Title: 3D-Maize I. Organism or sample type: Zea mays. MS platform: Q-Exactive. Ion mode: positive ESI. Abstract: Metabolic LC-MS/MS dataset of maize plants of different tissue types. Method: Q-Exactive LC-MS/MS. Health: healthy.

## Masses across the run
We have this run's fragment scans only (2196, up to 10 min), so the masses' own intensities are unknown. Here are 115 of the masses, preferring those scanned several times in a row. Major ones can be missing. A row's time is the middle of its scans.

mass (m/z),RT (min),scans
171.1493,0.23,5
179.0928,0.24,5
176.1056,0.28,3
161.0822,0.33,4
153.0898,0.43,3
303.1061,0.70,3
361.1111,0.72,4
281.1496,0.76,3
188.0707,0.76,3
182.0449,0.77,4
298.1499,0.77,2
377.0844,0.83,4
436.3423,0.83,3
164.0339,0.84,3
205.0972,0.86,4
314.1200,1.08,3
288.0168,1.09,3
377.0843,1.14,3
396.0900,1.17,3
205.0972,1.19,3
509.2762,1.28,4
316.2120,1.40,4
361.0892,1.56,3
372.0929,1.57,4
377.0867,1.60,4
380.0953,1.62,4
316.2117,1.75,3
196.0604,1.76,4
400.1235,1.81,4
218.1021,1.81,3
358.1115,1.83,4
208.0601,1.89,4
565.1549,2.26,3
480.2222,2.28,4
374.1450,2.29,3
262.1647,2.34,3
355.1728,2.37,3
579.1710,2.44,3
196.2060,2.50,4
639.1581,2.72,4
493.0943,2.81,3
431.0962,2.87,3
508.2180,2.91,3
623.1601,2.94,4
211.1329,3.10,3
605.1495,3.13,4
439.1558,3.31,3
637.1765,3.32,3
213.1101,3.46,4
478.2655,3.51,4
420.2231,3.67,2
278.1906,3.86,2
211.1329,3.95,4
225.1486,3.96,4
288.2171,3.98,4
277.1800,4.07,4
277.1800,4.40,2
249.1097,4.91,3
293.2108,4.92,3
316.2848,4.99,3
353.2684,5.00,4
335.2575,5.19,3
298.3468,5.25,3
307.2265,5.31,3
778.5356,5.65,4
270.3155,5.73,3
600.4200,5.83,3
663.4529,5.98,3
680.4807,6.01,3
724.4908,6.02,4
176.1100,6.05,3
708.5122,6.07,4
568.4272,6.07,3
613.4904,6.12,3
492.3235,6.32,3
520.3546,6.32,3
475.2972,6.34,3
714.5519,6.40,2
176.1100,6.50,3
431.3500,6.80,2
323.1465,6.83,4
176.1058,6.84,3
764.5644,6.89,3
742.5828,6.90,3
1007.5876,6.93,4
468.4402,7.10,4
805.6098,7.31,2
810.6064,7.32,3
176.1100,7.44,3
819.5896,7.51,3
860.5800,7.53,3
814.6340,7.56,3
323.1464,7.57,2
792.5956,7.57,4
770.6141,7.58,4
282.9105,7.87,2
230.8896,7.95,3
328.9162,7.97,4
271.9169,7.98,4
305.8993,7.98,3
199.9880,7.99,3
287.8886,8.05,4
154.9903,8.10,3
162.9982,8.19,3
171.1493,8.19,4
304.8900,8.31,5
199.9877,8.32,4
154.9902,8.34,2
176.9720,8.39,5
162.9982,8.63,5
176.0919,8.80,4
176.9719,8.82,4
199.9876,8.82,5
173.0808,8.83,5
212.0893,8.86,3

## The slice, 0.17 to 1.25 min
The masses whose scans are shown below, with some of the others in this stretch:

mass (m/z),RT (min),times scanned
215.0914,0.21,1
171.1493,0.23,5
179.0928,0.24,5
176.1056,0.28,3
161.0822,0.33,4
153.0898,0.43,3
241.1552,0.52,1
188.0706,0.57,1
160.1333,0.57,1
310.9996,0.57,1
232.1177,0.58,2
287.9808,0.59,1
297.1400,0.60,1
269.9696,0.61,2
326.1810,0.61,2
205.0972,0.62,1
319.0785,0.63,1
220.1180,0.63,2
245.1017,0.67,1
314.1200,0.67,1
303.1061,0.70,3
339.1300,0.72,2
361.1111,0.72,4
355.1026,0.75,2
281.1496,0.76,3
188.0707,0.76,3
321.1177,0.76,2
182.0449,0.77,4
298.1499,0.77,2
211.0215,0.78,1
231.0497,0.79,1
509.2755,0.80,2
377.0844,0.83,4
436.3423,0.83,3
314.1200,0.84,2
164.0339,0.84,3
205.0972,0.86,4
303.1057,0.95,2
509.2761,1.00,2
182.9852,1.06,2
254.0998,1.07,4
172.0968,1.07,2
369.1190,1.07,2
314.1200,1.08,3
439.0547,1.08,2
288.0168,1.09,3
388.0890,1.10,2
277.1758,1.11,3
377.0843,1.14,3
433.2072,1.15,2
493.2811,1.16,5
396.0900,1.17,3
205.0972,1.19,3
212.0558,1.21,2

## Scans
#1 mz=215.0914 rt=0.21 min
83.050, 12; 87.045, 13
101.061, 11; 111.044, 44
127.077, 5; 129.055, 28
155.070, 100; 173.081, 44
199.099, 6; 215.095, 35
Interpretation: Tentative composition C10H15O5+. (p = 0.79).
Peak assignments:
111.044 C6H7O2+
129.055 C6H9O3+ loss of C4H6O2
155.070 C8H11O3+ loss of C2H4O2
173.081 C8H13O4+ loss of C2H2O

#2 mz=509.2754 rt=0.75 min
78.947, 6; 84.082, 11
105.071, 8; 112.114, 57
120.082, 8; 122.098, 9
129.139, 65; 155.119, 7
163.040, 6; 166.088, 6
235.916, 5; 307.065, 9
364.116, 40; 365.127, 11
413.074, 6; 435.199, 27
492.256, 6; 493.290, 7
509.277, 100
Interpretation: Low-mass fragments fit 155.119 C8H15N2O+, 129.139 C7H17N2+, 120.082 C8H10N+. No formula scored well. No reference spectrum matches.

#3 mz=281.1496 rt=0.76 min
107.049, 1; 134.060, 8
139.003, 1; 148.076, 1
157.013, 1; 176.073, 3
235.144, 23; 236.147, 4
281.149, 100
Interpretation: Tentative composition C14H21N2O4+. This scan alone may not settle the call. (p = 0.79).
Peak assignments:
107.049 C7H7O+
134.060 C8H8NO+
148.076 C9H10NO+
235.144 C13H19N2O2+ loss of CH2O2
281.149 precursor

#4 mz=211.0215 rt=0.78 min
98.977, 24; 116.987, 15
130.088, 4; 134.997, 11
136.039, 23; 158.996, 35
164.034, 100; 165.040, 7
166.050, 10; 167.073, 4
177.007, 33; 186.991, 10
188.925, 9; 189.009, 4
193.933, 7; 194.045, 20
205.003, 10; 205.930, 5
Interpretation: Ion formula C7H8NaO6+; adduct and structure open. This ion alone may not settle the call. Much of the strong signal is not assigned to this ion.

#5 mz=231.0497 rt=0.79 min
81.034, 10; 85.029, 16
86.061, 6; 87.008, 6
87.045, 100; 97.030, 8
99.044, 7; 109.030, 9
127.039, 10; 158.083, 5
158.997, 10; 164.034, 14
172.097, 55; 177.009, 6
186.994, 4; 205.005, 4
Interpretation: Tentative composition C9H11O7+. (p = 0.66).
Candidates for C9H14O9 [M+H-2H2O]+, with the chance of each:
0.43 O=C(O)CC(=O)OCC1OC(O)C(O)C(O)C1O
0.57 none of these
Peak assignments:
81.034 C5H5O+
85.029 C4H5O2+
87.008 C3H3O3+
87.045 C4H7O2+
99.044 C5H7O2+
127.039 C6H7O3+

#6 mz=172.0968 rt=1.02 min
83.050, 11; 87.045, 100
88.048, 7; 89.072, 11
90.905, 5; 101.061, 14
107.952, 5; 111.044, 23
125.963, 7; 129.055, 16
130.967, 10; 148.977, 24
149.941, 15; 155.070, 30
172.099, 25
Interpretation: Tentative composition C8H14NO3+. Possibly formed in the source. (p = 0.80).
Peak assignments:
83.050 C5H7O+ loss of C3H7NO2
87.045 C4H7O2+ loss of C4H7NO
111.044 C6H7O2+ loss of C2H7NO
129.055 C6H9O3+ loss of C2H5N
155.070 C8H11O3+ loss of NH3
172.099 precursor

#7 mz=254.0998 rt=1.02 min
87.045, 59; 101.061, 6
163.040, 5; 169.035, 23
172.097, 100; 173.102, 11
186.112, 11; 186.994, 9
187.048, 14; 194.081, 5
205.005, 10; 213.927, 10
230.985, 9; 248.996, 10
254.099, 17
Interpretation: C10H17NNaO5+; most likely C10H17NO5 as [M+Na]+. No structure assigned. (p = 0.76).
Candidates for C10H17NO5 [M+Na]+, with the chance of each:
0.45 2-[acetyl(2-acetyloxyethyl)amino]ethyl acetate, CC(=O)OCCN(CCOC(C)=O)C(C)=O
0.55 none of these
Peak assignments:
87.045 C4H7O2+
163.040 C9H7O3+
172.097 C8H14NO3+ loss of C2H3NaO2
186.112 C9H16NO3+ loss of CHNaO2
194.081 C10H12NO3+
254.099 precursor

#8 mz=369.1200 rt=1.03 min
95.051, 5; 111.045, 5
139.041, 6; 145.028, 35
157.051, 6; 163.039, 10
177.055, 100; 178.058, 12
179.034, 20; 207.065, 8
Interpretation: C17H21O9+; most likely C17H20O9 as [M+H]+. No structure assigned. (p = 0.96).
Candidates for C17H20O9 [M+H]+, with the chance of each:
0.09 4-Feruloylquinic acid, COc1cc(C=CC(=O)OC2C(O)CC(O)(C(=O)O)CC2O)ccc1O
0.08 3-O-Feruloylquinic acid, COc1cc(C=CC(=O)OC2CC(O)(C(=O)O)CC(O)C2O)ccc1O
0.03 COc1ccc(C=CC(=O)OC2C(O)CC(O)(C(=O)O)CC2O)cc1O
0.80 none of these
Peak assignments:
145.028 C9H5O2+
163.039 C9H7O3+
177.055 C10H9O3+
179.034 C9H7O4+
207.065 C11H11O4+

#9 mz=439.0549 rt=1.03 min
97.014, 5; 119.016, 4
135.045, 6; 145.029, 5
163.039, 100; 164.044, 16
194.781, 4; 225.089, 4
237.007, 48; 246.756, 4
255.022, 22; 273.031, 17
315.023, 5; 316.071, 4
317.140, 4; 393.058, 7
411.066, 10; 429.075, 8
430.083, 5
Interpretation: Probably not a sample metabolite as such: calcium adduct ion, CaC17H19O11+. (p = 0.75)

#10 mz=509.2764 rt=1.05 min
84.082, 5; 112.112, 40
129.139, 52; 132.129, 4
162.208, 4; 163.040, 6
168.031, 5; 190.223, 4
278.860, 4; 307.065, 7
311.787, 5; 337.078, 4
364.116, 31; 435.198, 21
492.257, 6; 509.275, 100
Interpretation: Low-mass fragments fit 129.139 C7H17N2+, 112.112 C7H14N+, 84.082 C5H10N+. No formula scored well. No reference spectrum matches.

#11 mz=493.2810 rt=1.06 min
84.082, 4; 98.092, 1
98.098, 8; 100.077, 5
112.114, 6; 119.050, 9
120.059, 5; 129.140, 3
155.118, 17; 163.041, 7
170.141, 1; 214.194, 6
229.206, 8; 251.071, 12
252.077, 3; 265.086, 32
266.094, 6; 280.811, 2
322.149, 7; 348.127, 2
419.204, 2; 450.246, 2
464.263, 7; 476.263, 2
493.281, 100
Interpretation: [M+H]+ of C28H36N4O4; a weak lead is O=C1C2c3cc(ccc3OC2c2ccc(O)cc2)C2CC(O)=NCCCN1CCCCNCCCN2 or something close to it. This scan alone may not settle the call. (p = 0.50).
Candidates for C28H36N4O4 [M+H]+, with the chance of each:
0.30 O=C1C2c3cc(ccc3OC2c2ccc(O)cc2)C2CC(O)=NCCCN1CCCCNCCCN2
0.07 O=C1CC2NCCCCNCCCN(CCCN1)C(=O)C1c3cc2ccc3OC1c1ccc(O)cc1
0.06 O=C1CC2NCCCNCCCCN(CCCN1)C(=O)C=Cc1ccc(O)c(c1)Oc1ccc2cc1
0.05 O=C1CC2NCCCNCCCCN(CCCN1)C(=O)C1c3c(cccc32)OC1c1ccc(O)cc1
0.52 none of these
Peak assignments:
119.050 C8H7O+
129.140 C7H17N2+
155.118 C8H15N2O+
251.071 C16H11O3+
252.077 C14H10N3O2+
265.086 C17H13O3+
266.094 C15H12N3O2+
493.281 precursor

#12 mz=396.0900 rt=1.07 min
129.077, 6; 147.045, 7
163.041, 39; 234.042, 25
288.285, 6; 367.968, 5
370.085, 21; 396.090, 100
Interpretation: [M+Na]+ of C15H19NO10; a weak lead is DIMBOA + O-Hex, COc1ccc2c(c1)OC(OC1OC(CO)C(O)C(O)C1O)C(=O)N2O or something close to it. This scan alone may not settle the call. (p = 0.63).
Peak assignments:
147.045 C9H7O2+
234.042 C11H8NO5+
396.090 precursor

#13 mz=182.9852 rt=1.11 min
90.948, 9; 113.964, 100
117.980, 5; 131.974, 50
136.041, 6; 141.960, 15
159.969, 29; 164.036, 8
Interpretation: Likely inorganic or metal-containing ion. (p = 0.80)

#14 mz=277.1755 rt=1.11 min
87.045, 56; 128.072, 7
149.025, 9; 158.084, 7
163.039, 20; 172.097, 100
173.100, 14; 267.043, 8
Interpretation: Tentative composition C12H25N2O5+. (p = 0.90).
Peak assignments:
87.045 C4H7O2+
128.072 C6H10NO2+
172.097 C8H14NO3+

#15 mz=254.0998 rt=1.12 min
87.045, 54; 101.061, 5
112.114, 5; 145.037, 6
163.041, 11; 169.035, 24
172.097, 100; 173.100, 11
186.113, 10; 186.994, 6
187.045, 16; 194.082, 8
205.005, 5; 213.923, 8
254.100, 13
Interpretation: C10H17NNaO5+; most likely C10H17NO5 as [M+Na]+. No structure assigned. (p = 0.75).
Candidates for C10H17NO5 [M+Na]+, with the chance of each:
0.45 2-[acetyl(2-acetyloxyethyl)amino]ethyl acetate, CC(=O)OCCN(CCOC(C)=O)C(C)=O
0.55 none of these
Peak assignments:
87.045 C4H7O2+
172.097 C8H14NO3+ loss of C2H3NaO2
186.113 C9H16NO3+ loss of CHNaO2
194.082 C10H12NO3+
254.100 precursor

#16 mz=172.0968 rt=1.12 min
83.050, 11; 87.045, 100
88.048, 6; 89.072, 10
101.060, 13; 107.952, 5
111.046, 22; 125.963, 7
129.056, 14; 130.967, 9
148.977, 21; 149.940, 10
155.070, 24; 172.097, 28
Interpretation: Tentative composition C8H14NO3+. Possibly formed in the source. (p = 0.80).
Peak assignments:
83.050 C5H7O+ loss of C3H7NO2
87.045 C4H7O2+ loss of C4H7NO
101.060 C5H9O2+ loss of C3H5NO
155.070 C8H11O3+ loss of NH3
172.097 precursor

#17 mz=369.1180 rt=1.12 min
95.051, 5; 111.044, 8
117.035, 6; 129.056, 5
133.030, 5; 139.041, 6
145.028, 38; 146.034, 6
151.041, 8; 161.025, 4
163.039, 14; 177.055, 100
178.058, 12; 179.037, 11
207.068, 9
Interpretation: C17H21O9+; most likely C17H20O9 as [M+H]+. No structure assigned. This scan alone may not settle the call. (p = 0.92).
Candidates for C17H20O9 [M+H]+, with the chance of each:
0.09 4-Feruloylquinic acid, COc1cc(C=CC(=O)OC2C(O)CC(O)(C(=O)O)CC2O)ccc1O
0.07 3-O-Feruloylquinic acid, COc1cc(C=CC(=O)OC2CC(O)(C(=O)O)CC(O)C2O)ccc1O
0.03 COc1ccc(C=CC(=O)OC2C(O)CC(O)(C(=O)O)CC2O)cc1O
0.81 none of these
Peak assignments:
111.044 C6H7O2+
145.028 C9H5O2+
163.039 C9H7O3+
177.055 C10H9O3+

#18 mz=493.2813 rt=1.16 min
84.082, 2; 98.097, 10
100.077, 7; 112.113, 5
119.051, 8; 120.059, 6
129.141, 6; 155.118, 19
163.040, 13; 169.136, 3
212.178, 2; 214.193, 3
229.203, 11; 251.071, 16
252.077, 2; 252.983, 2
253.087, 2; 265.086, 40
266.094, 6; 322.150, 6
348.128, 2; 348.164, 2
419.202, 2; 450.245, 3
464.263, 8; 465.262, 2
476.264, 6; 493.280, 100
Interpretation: [M+H]+ of C28H36N4O4; a weak lead is O=C1C2c3cc(ccc3OC2c2ccc(O)cc2)C2CC(O)=NCCCN1CCCCNCCCN2 or something close to it. (p = 0.52). Likely class: 2-arylbenzofuran flavonoids.
Candidates for C28H36N4O4 [M+H]+, with the chance of each:
0.35 O=C1C2c3cc(ccc3OC2c2ccc(O)cc2)C2CC(O)=NCCCN1CCCCNCCCN2
0.12 O=C1CC2NCCCNCCCCN(CCCN1)C(=O)C=Cc1ccc(O)c(c1)Oc1ccc2cc1
0.11 O=C1CC2NCCCNCCCCN(CCCN1)C(=O)C1c3c(cccc32)OC1c1ccc(O)cc1
0.06 O=C1CC2NCCCCNCCCN(CCCN1)C(=O)C1c3cc2ccc3OC1c1ccc(O)cc1
0.36 none of these
Peak assignments:
84.082 C5H10N+
98.097 C6H12N+
155.118 C8H15N2O+
163.040 C9H7O3+
229.203 C11H25N4O+
251.071 C16H11O3+
252.077 C14H10N3O2+
253.087 C16H13O3+
265.086 C17H13O3+
266.094 C15H12N3O2+
493.280 precursor

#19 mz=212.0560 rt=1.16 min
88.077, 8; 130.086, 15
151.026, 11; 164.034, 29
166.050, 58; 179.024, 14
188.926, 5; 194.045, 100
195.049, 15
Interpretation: C9H10NO5+; most likely C9H9NO5 as [M+H]+. No structure assigned. This scan alone may not settle the call. (p = 0.90).
Candidates for C9H9NO5 [M+H]+, with the chance of each:
0.50 DIMBOA, COc1ccc2c(c1)OC(O)C(=O)N2O
0.04 N-hydroxy-N-(2-hydroxy-4-methoxyphenyl)-2-oxoacetamide, COc1ccc(N(O)C(=O)C=O)c(O)c1
0.46 none of these
Peak assignments:
151.026 C7H5NO3+•
164.034 C8H6NO3+ loss of CH4O2
166.050 C8H8NO3+ loss of CH2O2
194.045 C9H8NO4+ loss of H2O

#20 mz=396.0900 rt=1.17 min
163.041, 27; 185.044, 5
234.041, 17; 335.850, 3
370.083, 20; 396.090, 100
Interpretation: [M+Na]+ of C15H19NO10; a weak lead is DIMBOA + O-Hex, COc1ccc2c(c1)OC(OC1OC(CO)C(O)C(O)C1O)C(=O)N2O or something close to it. This scan alone may not settle the call. (p = 0.63).
Peak assignments:
185.044 C8H9O5+
234.041 C11H8NO5+
396.090 precursor

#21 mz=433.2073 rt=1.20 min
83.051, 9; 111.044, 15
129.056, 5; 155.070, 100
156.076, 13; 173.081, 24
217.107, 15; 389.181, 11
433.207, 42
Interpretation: Tentatively 1,4,7,14,17,20-hexaoxacyclohexacosane-8,13,21,26-tetrone, O=C1CCCCC(=O)OCCOCCOC(=O)CCCCC(=O)OCCOCCO1 (C20H32O10, [M+H]+). (p = 0.66). Likely class: Carboxylic acids and derivatives.
Candidates for C20H32O10 [M+H]+, with the chance of each:
0.66 1,4,7,14,17,20-hexaoxacyclohexacosane-8,13,21,26-tetrone, O=C1CCCCC(=O)OCCOCCOC(=O)CCCCC(=O)OCCOCCO1
0.34 none of these
Peak assignments:
111.044 C6H7O2+
155.070 C8H11O3+
173.081 C8H13O4+
217.107 C10H17O5+
389.181 C18H29O9+ loss of C2H4O
433.207 precursor

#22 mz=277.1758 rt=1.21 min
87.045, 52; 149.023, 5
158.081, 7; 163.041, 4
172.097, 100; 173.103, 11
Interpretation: Tentative composition C12H25N2O5+. (p = 0.90).
Peak assignments:
87.045 C4H7O2+
149.023 C8H5O3+
158.081 C7H12NO3+
172.097 C8H14NO3+

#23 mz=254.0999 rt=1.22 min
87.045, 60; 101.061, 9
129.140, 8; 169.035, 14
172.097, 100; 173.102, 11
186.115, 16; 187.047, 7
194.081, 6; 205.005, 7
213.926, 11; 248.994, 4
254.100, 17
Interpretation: C10H17NNaO5+; most likely C10H17NO5 as [M+Na]+. No structure assigned. This scan alone may not settle the call. (p = 0.71).
Candidates for C10H17NO5 [M+Na]+, with the chance of each:
0.29 2-[acetyl(2-acetyloxyethyl)amino]ethyl acetate, CC(=O)OCCN(CCOC(C)=O)C(C)=O
0.71 none of these
Peak assignments:
87.045 C4H7O2+
172.097 C8H14NO3+ loss of C2H3NaO2
194.081 C10H12NO3+
254.100 precursor

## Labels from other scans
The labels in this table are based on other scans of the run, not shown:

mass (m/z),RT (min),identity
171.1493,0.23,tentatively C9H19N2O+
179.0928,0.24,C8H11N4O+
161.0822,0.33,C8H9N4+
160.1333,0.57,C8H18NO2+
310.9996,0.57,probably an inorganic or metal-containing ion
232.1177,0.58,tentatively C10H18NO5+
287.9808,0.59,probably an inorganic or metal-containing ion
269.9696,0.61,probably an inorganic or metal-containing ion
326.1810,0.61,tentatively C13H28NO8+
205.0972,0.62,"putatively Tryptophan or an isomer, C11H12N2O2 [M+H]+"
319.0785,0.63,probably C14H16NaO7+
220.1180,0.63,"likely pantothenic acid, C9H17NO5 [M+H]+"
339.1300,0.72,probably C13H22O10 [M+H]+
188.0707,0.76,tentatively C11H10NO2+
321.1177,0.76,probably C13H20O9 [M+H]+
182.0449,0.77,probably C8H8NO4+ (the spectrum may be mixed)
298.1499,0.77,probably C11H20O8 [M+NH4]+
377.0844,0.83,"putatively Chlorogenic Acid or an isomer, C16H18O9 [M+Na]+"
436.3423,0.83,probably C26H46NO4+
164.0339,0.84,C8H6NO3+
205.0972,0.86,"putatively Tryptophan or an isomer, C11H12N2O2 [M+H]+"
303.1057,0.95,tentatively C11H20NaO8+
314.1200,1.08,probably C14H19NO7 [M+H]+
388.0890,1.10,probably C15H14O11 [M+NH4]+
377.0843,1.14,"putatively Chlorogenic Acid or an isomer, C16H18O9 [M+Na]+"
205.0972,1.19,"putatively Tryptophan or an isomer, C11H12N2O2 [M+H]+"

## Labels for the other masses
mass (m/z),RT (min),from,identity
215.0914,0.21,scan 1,tentatively C10H15O5+
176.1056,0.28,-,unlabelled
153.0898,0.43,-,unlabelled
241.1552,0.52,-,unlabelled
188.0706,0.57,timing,probably [M+H-NH3]+ of the molecule that gives 205.0972 (putatively Tryptophan or an isomer)
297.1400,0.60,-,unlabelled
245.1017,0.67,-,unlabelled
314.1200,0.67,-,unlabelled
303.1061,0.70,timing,probably [M+Na]+ of the molecule that gives 298.1499 (C11H20O8)
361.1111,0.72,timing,probably [M+Na]+ of the molecule that gives 339.1300 (C13H22O10)
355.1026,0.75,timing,probably [M+H]+ of the molecule that gives 377.0844 (putatively Chlorogenic Acid or an isomer)
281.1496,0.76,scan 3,tentatively C14H21N2O4+
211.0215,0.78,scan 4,probably C7H8NaO6+ (the spectrum may be mixed)
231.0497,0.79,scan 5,tentatively C9H11O7+
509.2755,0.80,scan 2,unlabelled
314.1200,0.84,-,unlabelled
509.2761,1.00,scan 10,unlabelled
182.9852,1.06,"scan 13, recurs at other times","probably an inorganic or metal-containing ion (perhaps background, or a peak's tail)"
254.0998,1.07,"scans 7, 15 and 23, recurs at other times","probably C10H17NO5 [M+Na]+ (perhaps background, or a peak's tail)"
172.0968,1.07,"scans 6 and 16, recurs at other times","tentatively C8H14NO3+ (perhaps background, or a peak's tail)"
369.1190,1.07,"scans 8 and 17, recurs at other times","probably C17H20O9 [M+H]+ (perhaps background, or a peak's tail)"
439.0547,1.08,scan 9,probably a calcium adduct ion
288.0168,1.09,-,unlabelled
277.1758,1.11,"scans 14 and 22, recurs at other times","tentatively C12H25N2O5+ (perhaps background, or a peak's tail)"
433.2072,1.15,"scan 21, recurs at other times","tentatively 1,4,7,14,17,20-hexaoxacyclohexacosane-8,13,21,26-tetrone, C20H32O10 [M+H]+, usually a lab contaminant (perhaps background, or a peak's tail)"
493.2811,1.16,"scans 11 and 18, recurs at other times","tentatively O=C1C2c3cc(ccc3OC2c2ccc(O)cc2)C2CC(O)=NCCCN1CCCCNCCCN2 or an isomer, C28H36N4O4 [M+H]+ (perhaps background, or a peak's tail)"
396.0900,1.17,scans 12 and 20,"tentatively DIMBOA + O-Hex or an isomer, C15H19NO10 [M+Na]+"
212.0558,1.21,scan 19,probably C9H9NO5 [M+H]+

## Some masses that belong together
- At 0.62 min, 2 masses probably come from one molecule, putatively Tryptophan or an isomer (C11H12N2O2): 205.0972 [M+H]+ and 188.0706 [M+H-NH3]+.
- At 0.72 min, 2 masses probably come from one molecule, C13H22O10: 339.1300 [M+H]+ and 361.1111 [M+Na]+.
- At 0.77 min, 2 masses probably come from one molecule, C11H20O8: 298.1499 [M+NH4]+ and 303.1061 [M+Na]+.
- At 0.83 min, 2 masses probably come from one molecule, putatively Chlorogenic Acid or an isomer (C16H18O9): 377.0844 [M+Na]+ and 355.1026 [M+H]+.